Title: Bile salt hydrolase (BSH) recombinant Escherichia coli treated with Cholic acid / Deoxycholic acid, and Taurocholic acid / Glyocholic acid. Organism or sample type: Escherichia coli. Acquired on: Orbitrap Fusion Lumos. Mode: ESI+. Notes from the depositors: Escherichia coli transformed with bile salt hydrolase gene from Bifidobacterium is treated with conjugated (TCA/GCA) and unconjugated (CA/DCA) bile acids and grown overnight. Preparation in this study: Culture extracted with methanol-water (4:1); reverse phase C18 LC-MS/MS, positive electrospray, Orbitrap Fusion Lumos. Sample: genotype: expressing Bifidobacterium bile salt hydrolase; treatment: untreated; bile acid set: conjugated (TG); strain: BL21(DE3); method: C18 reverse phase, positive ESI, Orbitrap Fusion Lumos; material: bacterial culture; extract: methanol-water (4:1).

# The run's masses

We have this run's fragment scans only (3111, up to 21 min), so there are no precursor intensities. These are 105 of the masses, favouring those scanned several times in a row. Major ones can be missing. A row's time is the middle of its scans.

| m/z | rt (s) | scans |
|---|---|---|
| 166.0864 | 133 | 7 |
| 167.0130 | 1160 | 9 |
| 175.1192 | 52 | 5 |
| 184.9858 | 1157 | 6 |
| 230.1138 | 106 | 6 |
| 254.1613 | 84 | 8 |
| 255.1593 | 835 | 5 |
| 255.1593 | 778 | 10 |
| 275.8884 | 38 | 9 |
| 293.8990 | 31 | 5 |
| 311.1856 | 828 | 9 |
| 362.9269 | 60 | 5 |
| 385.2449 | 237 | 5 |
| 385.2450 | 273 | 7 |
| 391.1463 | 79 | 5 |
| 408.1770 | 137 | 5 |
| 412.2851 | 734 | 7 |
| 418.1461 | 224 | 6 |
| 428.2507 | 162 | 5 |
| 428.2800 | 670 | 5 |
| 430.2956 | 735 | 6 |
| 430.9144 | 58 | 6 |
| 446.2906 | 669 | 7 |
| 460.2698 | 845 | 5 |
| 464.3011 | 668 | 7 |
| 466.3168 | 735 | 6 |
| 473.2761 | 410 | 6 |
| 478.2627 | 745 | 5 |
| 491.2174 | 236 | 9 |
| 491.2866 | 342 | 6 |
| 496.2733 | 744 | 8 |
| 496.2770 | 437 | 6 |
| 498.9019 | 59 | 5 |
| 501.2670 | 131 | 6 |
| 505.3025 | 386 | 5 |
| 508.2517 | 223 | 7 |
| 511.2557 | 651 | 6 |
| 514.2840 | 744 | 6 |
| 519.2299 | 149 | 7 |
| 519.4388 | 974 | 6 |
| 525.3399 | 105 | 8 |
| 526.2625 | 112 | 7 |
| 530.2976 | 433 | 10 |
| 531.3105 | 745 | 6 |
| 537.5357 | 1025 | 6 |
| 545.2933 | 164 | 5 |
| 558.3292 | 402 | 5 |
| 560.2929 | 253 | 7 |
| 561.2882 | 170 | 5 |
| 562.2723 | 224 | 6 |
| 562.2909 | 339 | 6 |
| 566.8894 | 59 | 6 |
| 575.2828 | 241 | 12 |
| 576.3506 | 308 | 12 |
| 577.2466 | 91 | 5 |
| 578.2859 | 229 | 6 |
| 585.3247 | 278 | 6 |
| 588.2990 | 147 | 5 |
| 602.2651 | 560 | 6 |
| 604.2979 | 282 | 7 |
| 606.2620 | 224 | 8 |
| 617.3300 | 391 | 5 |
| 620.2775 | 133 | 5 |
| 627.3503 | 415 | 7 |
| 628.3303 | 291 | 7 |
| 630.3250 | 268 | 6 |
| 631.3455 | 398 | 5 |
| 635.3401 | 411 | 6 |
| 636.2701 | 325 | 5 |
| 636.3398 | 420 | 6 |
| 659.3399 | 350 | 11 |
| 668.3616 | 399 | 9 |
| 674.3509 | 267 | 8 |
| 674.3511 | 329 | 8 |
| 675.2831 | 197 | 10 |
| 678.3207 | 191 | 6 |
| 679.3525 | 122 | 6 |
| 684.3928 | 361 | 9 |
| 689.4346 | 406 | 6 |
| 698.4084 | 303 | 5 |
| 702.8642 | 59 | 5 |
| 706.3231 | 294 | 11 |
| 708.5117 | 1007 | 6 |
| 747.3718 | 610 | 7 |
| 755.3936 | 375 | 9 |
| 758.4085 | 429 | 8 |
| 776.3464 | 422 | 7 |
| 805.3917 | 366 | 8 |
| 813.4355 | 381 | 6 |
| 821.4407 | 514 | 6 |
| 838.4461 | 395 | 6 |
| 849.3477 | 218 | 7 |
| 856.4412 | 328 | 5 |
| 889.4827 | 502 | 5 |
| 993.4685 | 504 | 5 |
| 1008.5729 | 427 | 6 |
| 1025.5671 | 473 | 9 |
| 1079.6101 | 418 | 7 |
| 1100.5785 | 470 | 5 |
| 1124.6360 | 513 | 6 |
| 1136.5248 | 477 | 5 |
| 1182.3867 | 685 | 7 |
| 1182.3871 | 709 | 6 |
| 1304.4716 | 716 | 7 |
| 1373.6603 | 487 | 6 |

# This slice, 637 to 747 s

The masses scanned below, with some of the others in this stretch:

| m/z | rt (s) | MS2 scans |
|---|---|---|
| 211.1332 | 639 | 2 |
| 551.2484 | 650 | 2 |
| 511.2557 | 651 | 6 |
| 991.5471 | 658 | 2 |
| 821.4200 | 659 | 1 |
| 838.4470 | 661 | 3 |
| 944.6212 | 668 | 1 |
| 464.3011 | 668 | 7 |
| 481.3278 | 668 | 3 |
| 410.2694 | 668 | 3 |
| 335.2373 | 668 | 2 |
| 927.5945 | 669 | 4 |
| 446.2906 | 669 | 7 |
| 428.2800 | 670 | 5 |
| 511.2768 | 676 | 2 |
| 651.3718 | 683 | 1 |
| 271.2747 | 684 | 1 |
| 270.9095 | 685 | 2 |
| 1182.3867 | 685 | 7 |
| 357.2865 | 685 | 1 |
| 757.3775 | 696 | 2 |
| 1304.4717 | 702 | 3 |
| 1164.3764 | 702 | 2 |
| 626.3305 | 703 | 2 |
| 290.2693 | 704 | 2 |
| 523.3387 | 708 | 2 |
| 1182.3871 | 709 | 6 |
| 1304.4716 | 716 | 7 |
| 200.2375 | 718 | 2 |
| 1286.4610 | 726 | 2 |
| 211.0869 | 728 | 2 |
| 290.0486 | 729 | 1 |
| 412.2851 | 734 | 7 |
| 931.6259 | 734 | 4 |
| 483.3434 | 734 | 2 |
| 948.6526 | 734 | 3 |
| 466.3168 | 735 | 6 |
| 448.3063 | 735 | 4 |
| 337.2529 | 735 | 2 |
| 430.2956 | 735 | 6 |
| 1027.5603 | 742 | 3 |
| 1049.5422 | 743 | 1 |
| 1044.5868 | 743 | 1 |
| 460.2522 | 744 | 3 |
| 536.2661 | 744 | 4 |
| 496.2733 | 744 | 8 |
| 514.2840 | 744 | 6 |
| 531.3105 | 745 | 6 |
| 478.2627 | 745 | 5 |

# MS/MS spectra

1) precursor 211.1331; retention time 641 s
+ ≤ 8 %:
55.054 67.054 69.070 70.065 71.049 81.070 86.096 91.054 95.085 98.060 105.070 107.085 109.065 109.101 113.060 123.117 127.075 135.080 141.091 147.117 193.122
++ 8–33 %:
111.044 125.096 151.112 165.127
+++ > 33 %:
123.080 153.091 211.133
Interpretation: Level 4: C12H19O3+.
Assigned peaks: 67.054 C5H7+ (C7H12O3 lost) | 69.070 C5H9+ (C7H10O3 lost) | 71.049 C4H7O+ (C8H12O2 lost) | 81.070 C6H9+ (C6H10O3 lost) | 95.085 C7H11+ (C5H8O3 lost) | 107.085 C8H11+ (C4H8O3 lost) | 109.065 C7H9O+ (C5H10O2 lost) | 111.044 C6H7O2+ (C6H12O lost) | 123.080 C8H11O+ (C4H8O2 lost) | 125.096 C8H13O+ (C4H6O2 lost) | 127.075 C7H11O2+ (C5H8O lost) | 141.091 C8H13O2+ (C4H6O lost) | 151.112 C10H15O+ (C2H4O2 lost) | 153.091 C9H13O2+ (C3H6O lost) | 165.127 C11H17O+ (CH2O2 lost) | 193.122 C12H17O2+ (H2O lost) | 211.133 precursor

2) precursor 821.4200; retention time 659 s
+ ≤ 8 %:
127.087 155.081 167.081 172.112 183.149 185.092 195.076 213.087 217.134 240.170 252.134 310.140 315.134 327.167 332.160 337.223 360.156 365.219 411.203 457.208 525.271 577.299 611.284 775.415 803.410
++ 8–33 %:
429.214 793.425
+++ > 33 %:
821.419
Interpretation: C41H57N8O10+; most likely C41H56N8O10 as [M+H]+. No structure assigned. Confidence 0.97.
Assigned peaks: 127.087 C6H11N2O+ | 155.081 C7H11N2O2+ | 167.081 C8H11N2O2+ | 172.112 C12H14N+ | 183.149 C10H19N2O+ | 185.092 C8H13N2O3+ | 195.076 C9H11N2O3+ | 213.087 C9H13N2O4+ | 217.134 C13H17N2O+ | 240.170 C12H22N3O2+ | 252.134 C12H18N3O3+ | 310.140 C14H20N3O5+ | 315.134 C17H19N2O4+ | 332.160 C17H22N3O4+ | 337.223 C17H29N4O3+ | 577.299 C27H41N6O8+ | 775.415 C40H55N8O8+ (CH2O2 lost) | 793.425 C40H57N8O9+ (CO lost) | 803.410 C41H55N8O9+ (H2O lost) | 821.419 precursor

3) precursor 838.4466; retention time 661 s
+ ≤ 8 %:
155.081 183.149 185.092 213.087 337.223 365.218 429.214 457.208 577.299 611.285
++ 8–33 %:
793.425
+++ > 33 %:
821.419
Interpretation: Elutes with scan 2, and the two masses fit one molecule, C41H56N8O10, as [M+H]+ there and [M+NH4]+ here. That would make the ion C41H60N9O10+.
Assigned peaks: 337.223 C17H29N4O3+ | 793.425 C40H57N8O9+ (CH3NO lost) | 821.419 C41H57N8O10+ (NH3 lost)

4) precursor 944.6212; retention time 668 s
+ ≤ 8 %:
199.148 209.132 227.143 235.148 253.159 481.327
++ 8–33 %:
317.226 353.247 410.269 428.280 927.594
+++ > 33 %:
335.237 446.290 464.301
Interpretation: [2M+NH4]+ of C26H41NO6; best candidate, uncertain: 7-oxo-glycodeoxycholate, CC(CCC(=O)NCC(=O)O)C1CCC2C3C(=O)CC4CC(O)CCC4(C)C3CC(O)C12C. Another ion of the same compound would help confirm this. Confidence 0.56.
Assigned peaks: 227.143 C16H19O+ | 235.148 C18H19+ | 317.226 C24H29+ | 335.237 C24H31O+ | 353.247 C24H33O2+ | 410.269 C26H36NO3+ | 428.280 C26H38NO4+ | 446.290 C26H40NO5+ | 464.301 C26H42NO6+ | 481.327 C26H45N2O6+ | 927.594 C52H83N2O12+ (NH3 lost)

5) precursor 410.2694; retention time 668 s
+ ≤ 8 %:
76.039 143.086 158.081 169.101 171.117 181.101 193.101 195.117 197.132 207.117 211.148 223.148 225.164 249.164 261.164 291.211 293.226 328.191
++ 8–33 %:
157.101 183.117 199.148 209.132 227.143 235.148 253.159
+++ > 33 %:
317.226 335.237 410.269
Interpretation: Ion formula probably C26H36NO3+. Possibly formed in the source. Confidence 0.77.
Assigned peaks: 76.039 C2H6NO2+ | 143.086 C11H11+ | 157.101 C12H13+ | 158.081 C7H12NO3+ | 169.101 C13H13+ | 171.117 C13H15+ | 181.101 C14H13+ | 183.117 C14H15+ | 193.101 C15H13+ | 195.117 C15H15+ | 197.132 C15H17+ | 199.148 C15H19+ | 209.132 C16H17+ | 223.148 C17H19+ (C9H17NO3 lost) | 225.164 C17H21+ (C9H15NO3 lost) | 227.143 C16H19O+ (C10H17NO2 lost) | 235.148 C18H19+ (C8H17NO3 lost) | 249.164 C19H21+ (C7H15NO3 lost) | 253.159 C18H21O+ (C8H15NO2 lost) | 261.164 C20H21+ (C6H15NO3 lost) | 291.211 C22H27+ (C4H9NO3 lost) | 293.226 C22H29+ (C4H7NO3 lost) | 317.226 C24H29+ (C2H7NO3 lost) | 328.191 C20H26NO3+ (C6H10 lost) | 335.237 C24H31O+ (C2H5NO2 lost) | 410.269 precursor

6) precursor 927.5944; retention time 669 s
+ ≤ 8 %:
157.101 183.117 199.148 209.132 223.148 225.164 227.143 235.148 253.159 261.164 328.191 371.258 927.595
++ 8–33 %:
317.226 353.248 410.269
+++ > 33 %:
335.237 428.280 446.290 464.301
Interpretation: Elutes with scan 4, and the two masses fit one molecule, C26H41NO6, as [2M+NH4]+ there and [2M+H]+ here. So this ion is probably C52H83N2O12+.
Assigned peaks: 209.132 C16H17+ | 227.143 C16H19O+ | 235.148 C18H19+ | 253.159 C18H21O+ | 317.226 C24H29+ | 335.237 C24H31O+ | 353.248 C24H33O2+ | 410.269 C26H36NO3+ | 428.280 C26H38NO4+ | 446.290 C26H40NO5+ | 464.301 C26H42NO6+ | 927.595 precursor

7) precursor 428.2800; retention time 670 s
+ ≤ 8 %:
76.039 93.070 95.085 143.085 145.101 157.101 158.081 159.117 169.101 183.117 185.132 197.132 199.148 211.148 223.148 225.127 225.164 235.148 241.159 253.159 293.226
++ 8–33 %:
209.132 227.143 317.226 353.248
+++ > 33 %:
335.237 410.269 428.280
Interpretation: Appears at about the same time as scan 4, and the two masses fit one molecule, C26H41NO6, as [2M+NH4]+ there and [M+H-2H2O]+ here. So this ion is probably C26H38NO4+.
Assigned peaks: 76.039 C2H6NO2+ | 93.070 C7H9+ | 95.085 C7H11+ | 143.085 C11H11+ | 145.101 C11H13+ | 157.101 C12H13+ | 158.081 C7H12NO3+ | 159.117 C12H15+ | 169.101 C13H13+ | 183.117 C14H15+ | 185.132 C14H17+ | 197.132 C15H17+ | 199.148 C15H19+ | 209.132 C16H17+ | 211.148 C16H19+ | 223.148 C17H19+ | 225.127 C16H17O+ | 225.164 C17H21+ | 227.143 C16H19O+ | 235.148 C18H19+ (C8H19NO4 lost) | 241.159 C17H21O+ (C9H17NO3 lost) | 253.159 C18H21O+ (C8H17NO3 lost) | 293.226 C22H29+ (C4H9NO4 lost) | 317.226 C24H29+ | 335.237 C24H31O+ (C2H7NO3 lost) | 353.248 C24H33O2+ (C2H5NO2 lost) | 410.269 C26H36NO3+ (H2O lost) | 428.280 precursor

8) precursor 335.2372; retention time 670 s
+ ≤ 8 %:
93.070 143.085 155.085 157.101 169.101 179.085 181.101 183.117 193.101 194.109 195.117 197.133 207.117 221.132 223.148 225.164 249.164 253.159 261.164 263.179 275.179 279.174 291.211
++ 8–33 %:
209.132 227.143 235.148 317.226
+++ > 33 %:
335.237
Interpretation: Ion formula probably C24H31O+. Possibly formed in the source. Confidence 0.85.
Assigned peaks: 93.070 C7H9+ | 143.085 C11H11+ (C13H20O lost) | 155.085 C12H11+ (C12H20O lost) | 157.101 C12H13+ (C12H18O lost) | 169.101 C13H13+ (C11H18O lost) | 179.085 C14H11+ (C10H20O lost) | 181.101 C14H13+ (C10H18O lost) | 183.117 C14H15+ (C10H16O lost) | 193.101 C15H13+ (C9H18O lost) | 194.109 C15H14+• | 195.117 C15H15+ (C9H16O lost) | 197.133 C15H17+ (C9H14O lost) | 207.117 C16H15+ (C8H16O lost) | 209.132 C16H17+ (C8H14O lost) | 221.132 C17H17+ (C7H14O lost) | 223.148 C17H19+ (C7H12O lost) | 225.164 C17H21+ (C7H10O lost) | 227.143 C16H19O+ (C8H12 lost) | 235.148 C18H19+ (C6H12O lost) | 249.164 C19H21+ (C5H10O lost) | 253.159 C18H21O+ (C6H10 lost) | 261.164 C20H21+ (C4H10O lost) | 263.179 C20H23+ (C4H8O lost) | 275.179 C21H23+ (C3H8O lost) | 279.174 C20H23O+ (C4H8 lost) | 291.211 C22H27+ (C2H4O lost) | 317.226 C24H29+ (H2O lost) | 335.237 precursor

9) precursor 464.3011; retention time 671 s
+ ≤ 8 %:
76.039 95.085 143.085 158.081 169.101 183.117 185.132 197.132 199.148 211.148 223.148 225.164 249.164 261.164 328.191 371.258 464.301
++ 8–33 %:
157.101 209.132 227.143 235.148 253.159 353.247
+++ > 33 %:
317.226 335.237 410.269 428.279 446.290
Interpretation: Appears at about the same time as scan 4, and the two masses fit one molecule, C26H41NO6, as [2M+NH4]+ there and [M+H]+ here. That would make the ion C26H42NO6+.
Assigned peaks: 76.039 C2H6NO2+ | 143.085 C11H11+ | 157.101 C12H13+ | 158.081 C7H12NO3+ | 169.101 C13H13+ | 183.117 C14H15+ | 185.132 C14H17+ | 197.132 C15H17+ | 199.148 C15H19+ | 209.132 C16H17+ | 211.148 C16H19+ | 223.148 C17H19+ | 225.164 C17H21+ | 227.143 C16H19O+ | 235.148 C18H19+ | 253.159 C18H21O+ | 317.226 C24H29+ | 335.237 C24H31O+ | 353.247 C24H33O2+ | 410.269 C26H36NO3+ (3 H2O lost) | 428.279 C26H38NO4+ (2 H2O lost) | 446.290 C26H40NO5+ (H2O lost) | 464.301 precursor

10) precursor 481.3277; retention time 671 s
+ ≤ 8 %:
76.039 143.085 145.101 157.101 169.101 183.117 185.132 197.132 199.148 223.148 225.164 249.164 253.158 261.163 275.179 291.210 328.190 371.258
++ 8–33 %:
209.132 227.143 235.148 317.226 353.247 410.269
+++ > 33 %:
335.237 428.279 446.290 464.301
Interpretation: Elutes with scan 4, and together they fit one molecule, C26H41NO6, as [2M+NH4]+ there and [M+NH4]+ here. [M+NH4]+ of C26H41NO6; best candidate, uncertain: 7-oxo-glycodeoxycholate, CC(CCC(=O)NCC(=O)O)C1CCC2C3C(=O)CC4CC(O)CCC4(C)C3CC(O)C12C. Confidence 0.60.
Assigned peaks: 157.101 C12H13+ | 183.117 C14H15+ | 199.148 C15H19+ | 209.132 C16H17+ | 227.143 C16H19O+ | 235.148 C18H19+ | 253.158 C18H21O+ | 317.226 C24H29+ | 335.237 C24H31O+ | 353.247 C24H33O2+ | 371.258 C24H35O3+ | 410.269 C26H36NO3+ | 428.279 C26H38NO4+ (2 H2O + NH3 lost) | 446.290 C26H40NO5+ (H2O + NH3 lost) | 464.301 C26H42NO6+ (NH3 lost)
Candidates for C26H41NO6 [M+NH4]+, with the chance of each: 7-oxo-glycodeoxycholate, CC(CCC(=O)NCC(=O)O)C1CCC2C3C(=O)CC4CC(O)CCC4(C)C3CC(O)C12C, p=0.60 | not listed, p=0.40

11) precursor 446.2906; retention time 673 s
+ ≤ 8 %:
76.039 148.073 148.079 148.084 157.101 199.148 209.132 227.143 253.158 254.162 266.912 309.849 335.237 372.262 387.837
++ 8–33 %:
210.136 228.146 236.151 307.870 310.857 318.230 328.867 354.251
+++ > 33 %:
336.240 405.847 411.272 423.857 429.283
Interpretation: Elutes with scan 4, and the two masses fit one molecule, C26H41NO6, as [2M+NH4]+ there and [M+H-H2O]+ here. That would make the ion C26H40NO5+.

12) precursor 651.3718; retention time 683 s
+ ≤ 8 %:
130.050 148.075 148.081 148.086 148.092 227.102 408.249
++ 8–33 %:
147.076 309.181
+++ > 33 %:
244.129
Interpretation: C31H51N6O9+; most likely C31H50N6O9 as [M+H]+. No structure assigned. Confidence 0.91.
Assigned peaks: 147.076 C5H11N2O3+ | 244.129 C10H18N3O4+ | 309.181 C16H25N2O4+

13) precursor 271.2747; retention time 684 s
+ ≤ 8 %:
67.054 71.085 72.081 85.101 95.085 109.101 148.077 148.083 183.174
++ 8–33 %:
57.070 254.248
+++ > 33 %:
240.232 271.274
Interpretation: C16H35N2O+; most likely C16H34N2O as [M+H]+. No structure assigned. Confidence 0.99.
Assigned peaks: 57.070 C4H9+ | 240.232 C15H30NO+ (CH5N lost) | 254.248 C16H32NO+ (NH3 lost) | 271.274 precursor

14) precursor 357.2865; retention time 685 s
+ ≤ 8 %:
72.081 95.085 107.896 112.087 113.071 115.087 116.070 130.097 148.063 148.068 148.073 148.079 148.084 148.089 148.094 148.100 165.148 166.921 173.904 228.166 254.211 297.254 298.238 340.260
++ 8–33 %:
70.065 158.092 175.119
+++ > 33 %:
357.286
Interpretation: C18H37N4O3+; most likely C18H36N4O3 as [M+H]+. No structure assigned. Confidence 0.98. Class: Carboxylic acids and derivatives.
Assigned peaks: 70.065 C4H8N+ | 72.081 C4H10N+ | 95.085 C7H11+ | 112.087 C5H10N3+ | 113.071 C5H9N2O+ | 115.087 C5H11N2O+ | 116.070 C5H10NO2+ | 130.097 C5H12N3O+ | 158.092 C6H12N3O2+ (C12H25NO lost) | 175.119 C6H15N4O2+ (C12H22O lost) | 254.211 C15H28NO2+ (C3H9N3O lost) | 297.254 C17H33N2O2+ (CH4N2O lost) | 298.238 C17H32NO3+ (CH5N3 lost) | 340.260 C18H34N3O3+ (NH3 lost) | 357.286 precursor
Candidates for C18H36N4O3 [M+H]+, with the chance of each: Arg-C12:0, CCCCCCCCCCCC(=O)NC(CCCNC(=N)N)C(=O)O, p=0.13 | not listed, p=0.87

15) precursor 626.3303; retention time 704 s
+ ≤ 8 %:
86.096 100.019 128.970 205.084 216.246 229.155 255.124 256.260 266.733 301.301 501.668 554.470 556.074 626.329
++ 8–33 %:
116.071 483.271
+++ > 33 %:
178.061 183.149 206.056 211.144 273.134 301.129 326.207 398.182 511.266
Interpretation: C31H44N7O7+; most likely C31H43N7O7 as [M+H]+. No structure assigned. Confidence 0.94.
Assigned peaks: 86.096 C5H12N+ | 116.071 C5H10NO2+ | 178.061 C8H8N3O2+ | 183.149 C10H19N2O+ | 206.056 C9H8N3O3+ | 211.144 C11H19N2O2+ | 255.124 C14H15N4O+ | 273.134 C14H17N4O2+ | 301.129 C15H17N4O3+ | 326.207 C16H28N3O4+ | 398.182 C20H24N5O4+ | 483.271 C25H35N6O4+ (C6H9NO3 lost) | 511.266 C26H35N6O5+ (C5H9NO2 lost) | 626.329 precursor

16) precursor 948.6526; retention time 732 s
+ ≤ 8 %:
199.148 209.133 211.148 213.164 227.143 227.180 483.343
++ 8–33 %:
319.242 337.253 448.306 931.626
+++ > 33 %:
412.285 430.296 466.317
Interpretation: [2M+NH4]+ of C26H43NO6; best candidate, uncertain: glycocholic acid, CC(CCC(=O)NCC(=O)O)C1CCC2C3C(O)CC4CC(O)CCC4(C)C3CC(O)C12C. Another ion of the same compound would help confirm this. Confidence 0.68.
Assigned peaks: 209.133 C16H17+ | 227.143 C16H19O+ | 319.242 C24H31+ | 337.253 C24H33O+ | 412.285 C26H38NO3+ | 430.296 C26H40NO4+ | 448.306 C26H42NO5+ | 466.317 C26H44NO6+ | 483.343 C26H47N2O6+ | 931.626 C52H87N2O12+ (NH3 lost)

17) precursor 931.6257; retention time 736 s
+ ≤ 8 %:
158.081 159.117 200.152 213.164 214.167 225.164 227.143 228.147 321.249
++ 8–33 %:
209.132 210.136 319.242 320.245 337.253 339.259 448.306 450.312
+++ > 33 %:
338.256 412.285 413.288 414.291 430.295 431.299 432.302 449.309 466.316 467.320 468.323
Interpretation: Elutes with scan 16, and together they fit one molecule, C26H43NO6, as [2M+NH4]+ there and [2M+H]+ here. That would make the ion C52H87N2O12+.
Assigned peaks: 158.081 C7H12NO3+ | 209.132 C16H17+ | 227.143 C16H19O+ | 319.242 C24H31+ | 320.245 C19H32N2O2+• | 337.253 C24H33O+ | 338.256 C19H34N2O3+• | 412.285 C26H38NO3+ | 414.291 C30H38O+• | 430.295 C26H40NO4+ | 432.302 C30H40O2+• | 448.306 C26H42NO5+ | 449.309 C23H45O8+ | 450.312 C30H42O3+• | 466.316 C26H44NO6+ | 467.320 C23H47O9+ | 468.323 C30H44O4+•

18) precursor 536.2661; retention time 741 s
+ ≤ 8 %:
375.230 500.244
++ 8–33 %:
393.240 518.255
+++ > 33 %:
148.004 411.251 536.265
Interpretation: C26H43NO7S, [M+Na]+, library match (level 2). SMILES CC(CCC(=O)NCCS(=O)(=O)O)C1CCC2C3C(O)CC4CC(=O)CCC4(C)C3CC(O)C12C.
Assigned peaks: 411.251 C24H36NaO4+ (C2H7NO3S lost) | 536.265 precursor

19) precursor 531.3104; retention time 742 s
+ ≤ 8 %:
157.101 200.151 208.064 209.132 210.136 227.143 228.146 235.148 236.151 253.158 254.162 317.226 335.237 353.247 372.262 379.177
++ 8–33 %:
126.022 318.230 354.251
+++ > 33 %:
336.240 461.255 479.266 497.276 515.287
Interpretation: Comes out with scan 18, and the two masses fit one molecule, C26H43NO7S, as [M+Na]+ there and [M+NH4]+ here. So this ion is probably C26H47N2O7S+.

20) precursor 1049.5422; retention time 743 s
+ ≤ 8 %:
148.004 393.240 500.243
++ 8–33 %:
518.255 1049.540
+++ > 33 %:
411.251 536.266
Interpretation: Comes out with scan 18, and together they fit one molecule, C26H43NO7S, as [M+Na]+ there and [2M+Na]+ here. So this ion is probably C52H86N2NaO14S2+.

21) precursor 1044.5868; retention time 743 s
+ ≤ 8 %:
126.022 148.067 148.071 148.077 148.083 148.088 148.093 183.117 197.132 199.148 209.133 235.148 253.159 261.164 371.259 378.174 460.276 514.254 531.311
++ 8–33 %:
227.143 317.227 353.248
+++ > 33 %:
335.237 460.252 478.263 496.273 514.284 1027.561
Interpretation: C52H90N3O14S2+; most likely C26H43NO7S as [2M+NH4]+. No structure assigned. Another ion of the same compound would help confirm this. Confidence 0.79.
Assigned peaks: 126.022 C2H8NO3S+ | 209.133 C16H17+ | 227.143 C16H19O+ | 317.227 C24H29+ | 335.237 C24H31O+ | 353.248 C24H33O2+ | 378.174 C20H28NO4S+ | 460.252 C26H38NO4S+ | 478.263 C26H40NO5S+ | 1027.561 C52H87N2O14S2+ (NH3 lost)

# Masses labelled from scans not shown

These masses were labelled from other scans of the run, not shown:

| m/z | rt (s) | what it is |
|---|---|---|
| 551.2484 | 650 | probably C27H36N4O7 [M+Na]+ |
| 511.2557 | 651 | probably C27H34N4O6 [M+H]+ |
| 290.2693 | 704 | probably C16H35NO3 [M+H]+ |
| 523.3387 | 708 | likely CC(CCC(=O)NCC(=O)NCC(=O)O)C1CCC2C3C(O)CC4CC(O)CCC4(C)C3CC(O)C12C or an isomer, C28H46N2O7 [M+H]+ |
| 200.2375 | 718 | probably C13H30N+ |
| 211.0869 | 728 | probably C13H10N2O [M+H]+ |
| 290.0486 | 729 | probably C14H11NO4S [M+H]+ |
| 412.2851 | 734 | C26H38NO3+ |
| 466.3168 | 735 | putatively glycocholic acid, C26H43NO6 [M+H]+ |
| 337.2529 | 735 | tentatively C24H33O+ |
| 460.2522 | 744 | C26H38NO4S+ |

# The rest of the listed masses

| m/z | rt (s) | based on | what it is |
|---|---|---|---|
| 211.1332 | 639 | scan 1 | C12H19O3+ |
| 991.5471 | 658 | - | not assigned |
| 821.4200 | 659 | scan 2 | probably C41H56N8O10 [M+H]+ |
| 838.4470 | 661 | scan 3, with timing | probably [M+NH4]+ of the molecule that gives 821.4200 (C41H56N8O10) |
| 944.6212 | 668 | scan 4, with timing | probably [2M+NH4]+ of the molecule that gives 481.3278 (tentatively 7-oxo-glycodeoxycholate) |
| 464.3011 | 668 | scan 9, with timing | probably [M+H]+ of the molecule that gives 481.3278 (tentatively 7-oxo-glycodeoxycholate) |
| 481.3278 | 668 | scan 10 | tentatively 7-oxo-glycodeoxycholate, C26H41NO6 [M+NH4]+ |
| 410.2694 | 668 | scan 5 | tentatively C26H36NO3+ |
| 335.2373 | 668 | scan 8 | tentatively C24H31O+ |
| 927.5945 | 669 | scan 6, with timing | probably [2M+H]+ of the molecule that gives 481.3278 (tentatively 7-oxo-glycodeoxycholate) |
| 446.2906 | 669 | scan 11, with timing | probably [M+H-H2O]+ of the molecule that gives 481.3278 (tentatively 7-oxo-glycodeoxycholate) |
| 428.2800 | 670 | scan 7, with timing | probably [M+H-2H2O]+ of the molecule that gives 481.3278 (tentatively 7-oxo-glycodeoxycholate) |
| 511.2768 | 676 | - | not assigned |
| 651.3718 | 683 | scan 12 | probably C31H50N6O9 [M+H]+ |
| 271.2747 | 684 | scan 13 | probably C16H34N2O [M+H]+ |
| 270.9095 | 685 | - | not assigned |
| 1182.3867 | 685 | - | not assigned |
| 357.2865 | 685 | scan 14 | probably C18H36N4O3 [M+H]+ |
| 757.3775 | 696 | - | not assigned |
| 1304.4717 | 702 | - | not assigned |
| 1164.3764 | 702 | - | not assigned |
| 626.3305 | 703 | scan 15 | probably C31H43N7O7 [M+H]+ |
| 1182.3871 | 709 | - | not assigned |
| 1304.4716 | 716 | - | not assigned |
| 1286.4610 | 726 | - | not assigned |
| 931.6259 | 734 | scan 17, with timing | probably [2M+H]+ of the molecule that gives 466.3168 (putatively glycocholic acid) |
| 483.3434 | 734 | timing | probably [M+NH4]+ of the molecule that gives 466.3168 (putatively glycocholic acid) |
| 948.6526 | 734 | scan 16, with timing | probably [2M+NH4]+ of the molecule that gives 466.3168 (putatively glycocholic acid) |
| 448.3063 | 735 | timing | probably [M+H-H2O]+ of the molecule that gives 466.3168 (putatively glycocholic acid) |
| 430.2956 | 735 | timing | probably [M+H-2H2O]+ of the molecule that gives 466.3168 (putatively glycocholic acid) |
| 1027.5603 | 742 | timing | probably [2M+H]+ of the molecule that gives 536.2661 (C26H43NO7S) |
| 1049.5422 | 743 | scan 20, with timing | probably [2M+Na]+ of the molecule that gives 536.2661 (C26H43NO7S) |
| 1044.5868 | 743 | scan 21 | probably C26H43NO7S [2M+NH4]+ |
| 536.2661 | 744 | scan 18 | putatively CC(CCC(=O)NCCS(=O)(=O)O)C1CCC2C3C(O)CC4CC(=O)CCC4(C)C3CC(O)C12C, C26H43NO7S [M+Na]+ |
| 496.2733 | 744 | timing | probably [M+H-H2O]+ of the molecule that gives 1044.5868 (C26H43NO7S) |
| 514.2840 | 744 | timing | probably [M+H]+ of the molecule that gives 536.2661 (C26H43NO7S) |
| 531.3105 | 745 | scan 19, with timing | probably [M+NH4]+ of the molecule that gives 536.2661 (C26H43NO7S) |
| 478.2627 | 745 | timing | probably [M+H-2H2O]+ of the molecule that gives 1044.5868 (C26H43NO7S) |

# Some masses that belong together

- At 659 s, 2 masses probably come from one molecule, C41H56N8O10: 821.4200 [M+H]+ and 838.4470 [M+NH4]+.
- At 668 s, 6 masses probably come from one molecule, tentatively 7-oxo-glycodeoxycholate (C26H41NO6): 481.3278 [M+NH4]+, 464.3011 [M+H]+, 446.2906 [M+H-H2O]+, 428.2800 [M+H-2H2O]+, 927.5945 [2M+H]+ and 944.6212 [2M+NH4]+.
- At 735 s, 6 masses probably come from one molecule, putatively glycocholic acid (C26H43NO6): 466.3168 [M+H]+, 483.3434 [M+NH4]+, 448.3063 [M+H-H2O]+, 430.2956 [M+H-2H2O]+, 931.6259 [2M+H]+ and 948.6526 [2M+NH4]+.
- At 743 s, 3 masses probably come from one molecule, C26H43NO7S: 1044.5868 [2M+NH4]+, 496.2733 [M+H-H2O]+ and 478.2627 [M+H-2H2O]+.
- At 744 s, 5 masses probably come from one molecule, putatively CC(CCC(=O)NCCS(=O)(=O)O)C1CCC2C3C(O)CC4CC(=O)CCC4(C)C3CC(O)C12C (C26H43NO7S): 536.2661 [M+Na]+, 514.2840 [M+H]+, 531.3105 [M+NH4]+, 1027.5603 [2M+H]+ and 1049.5422 [2M+Na]+.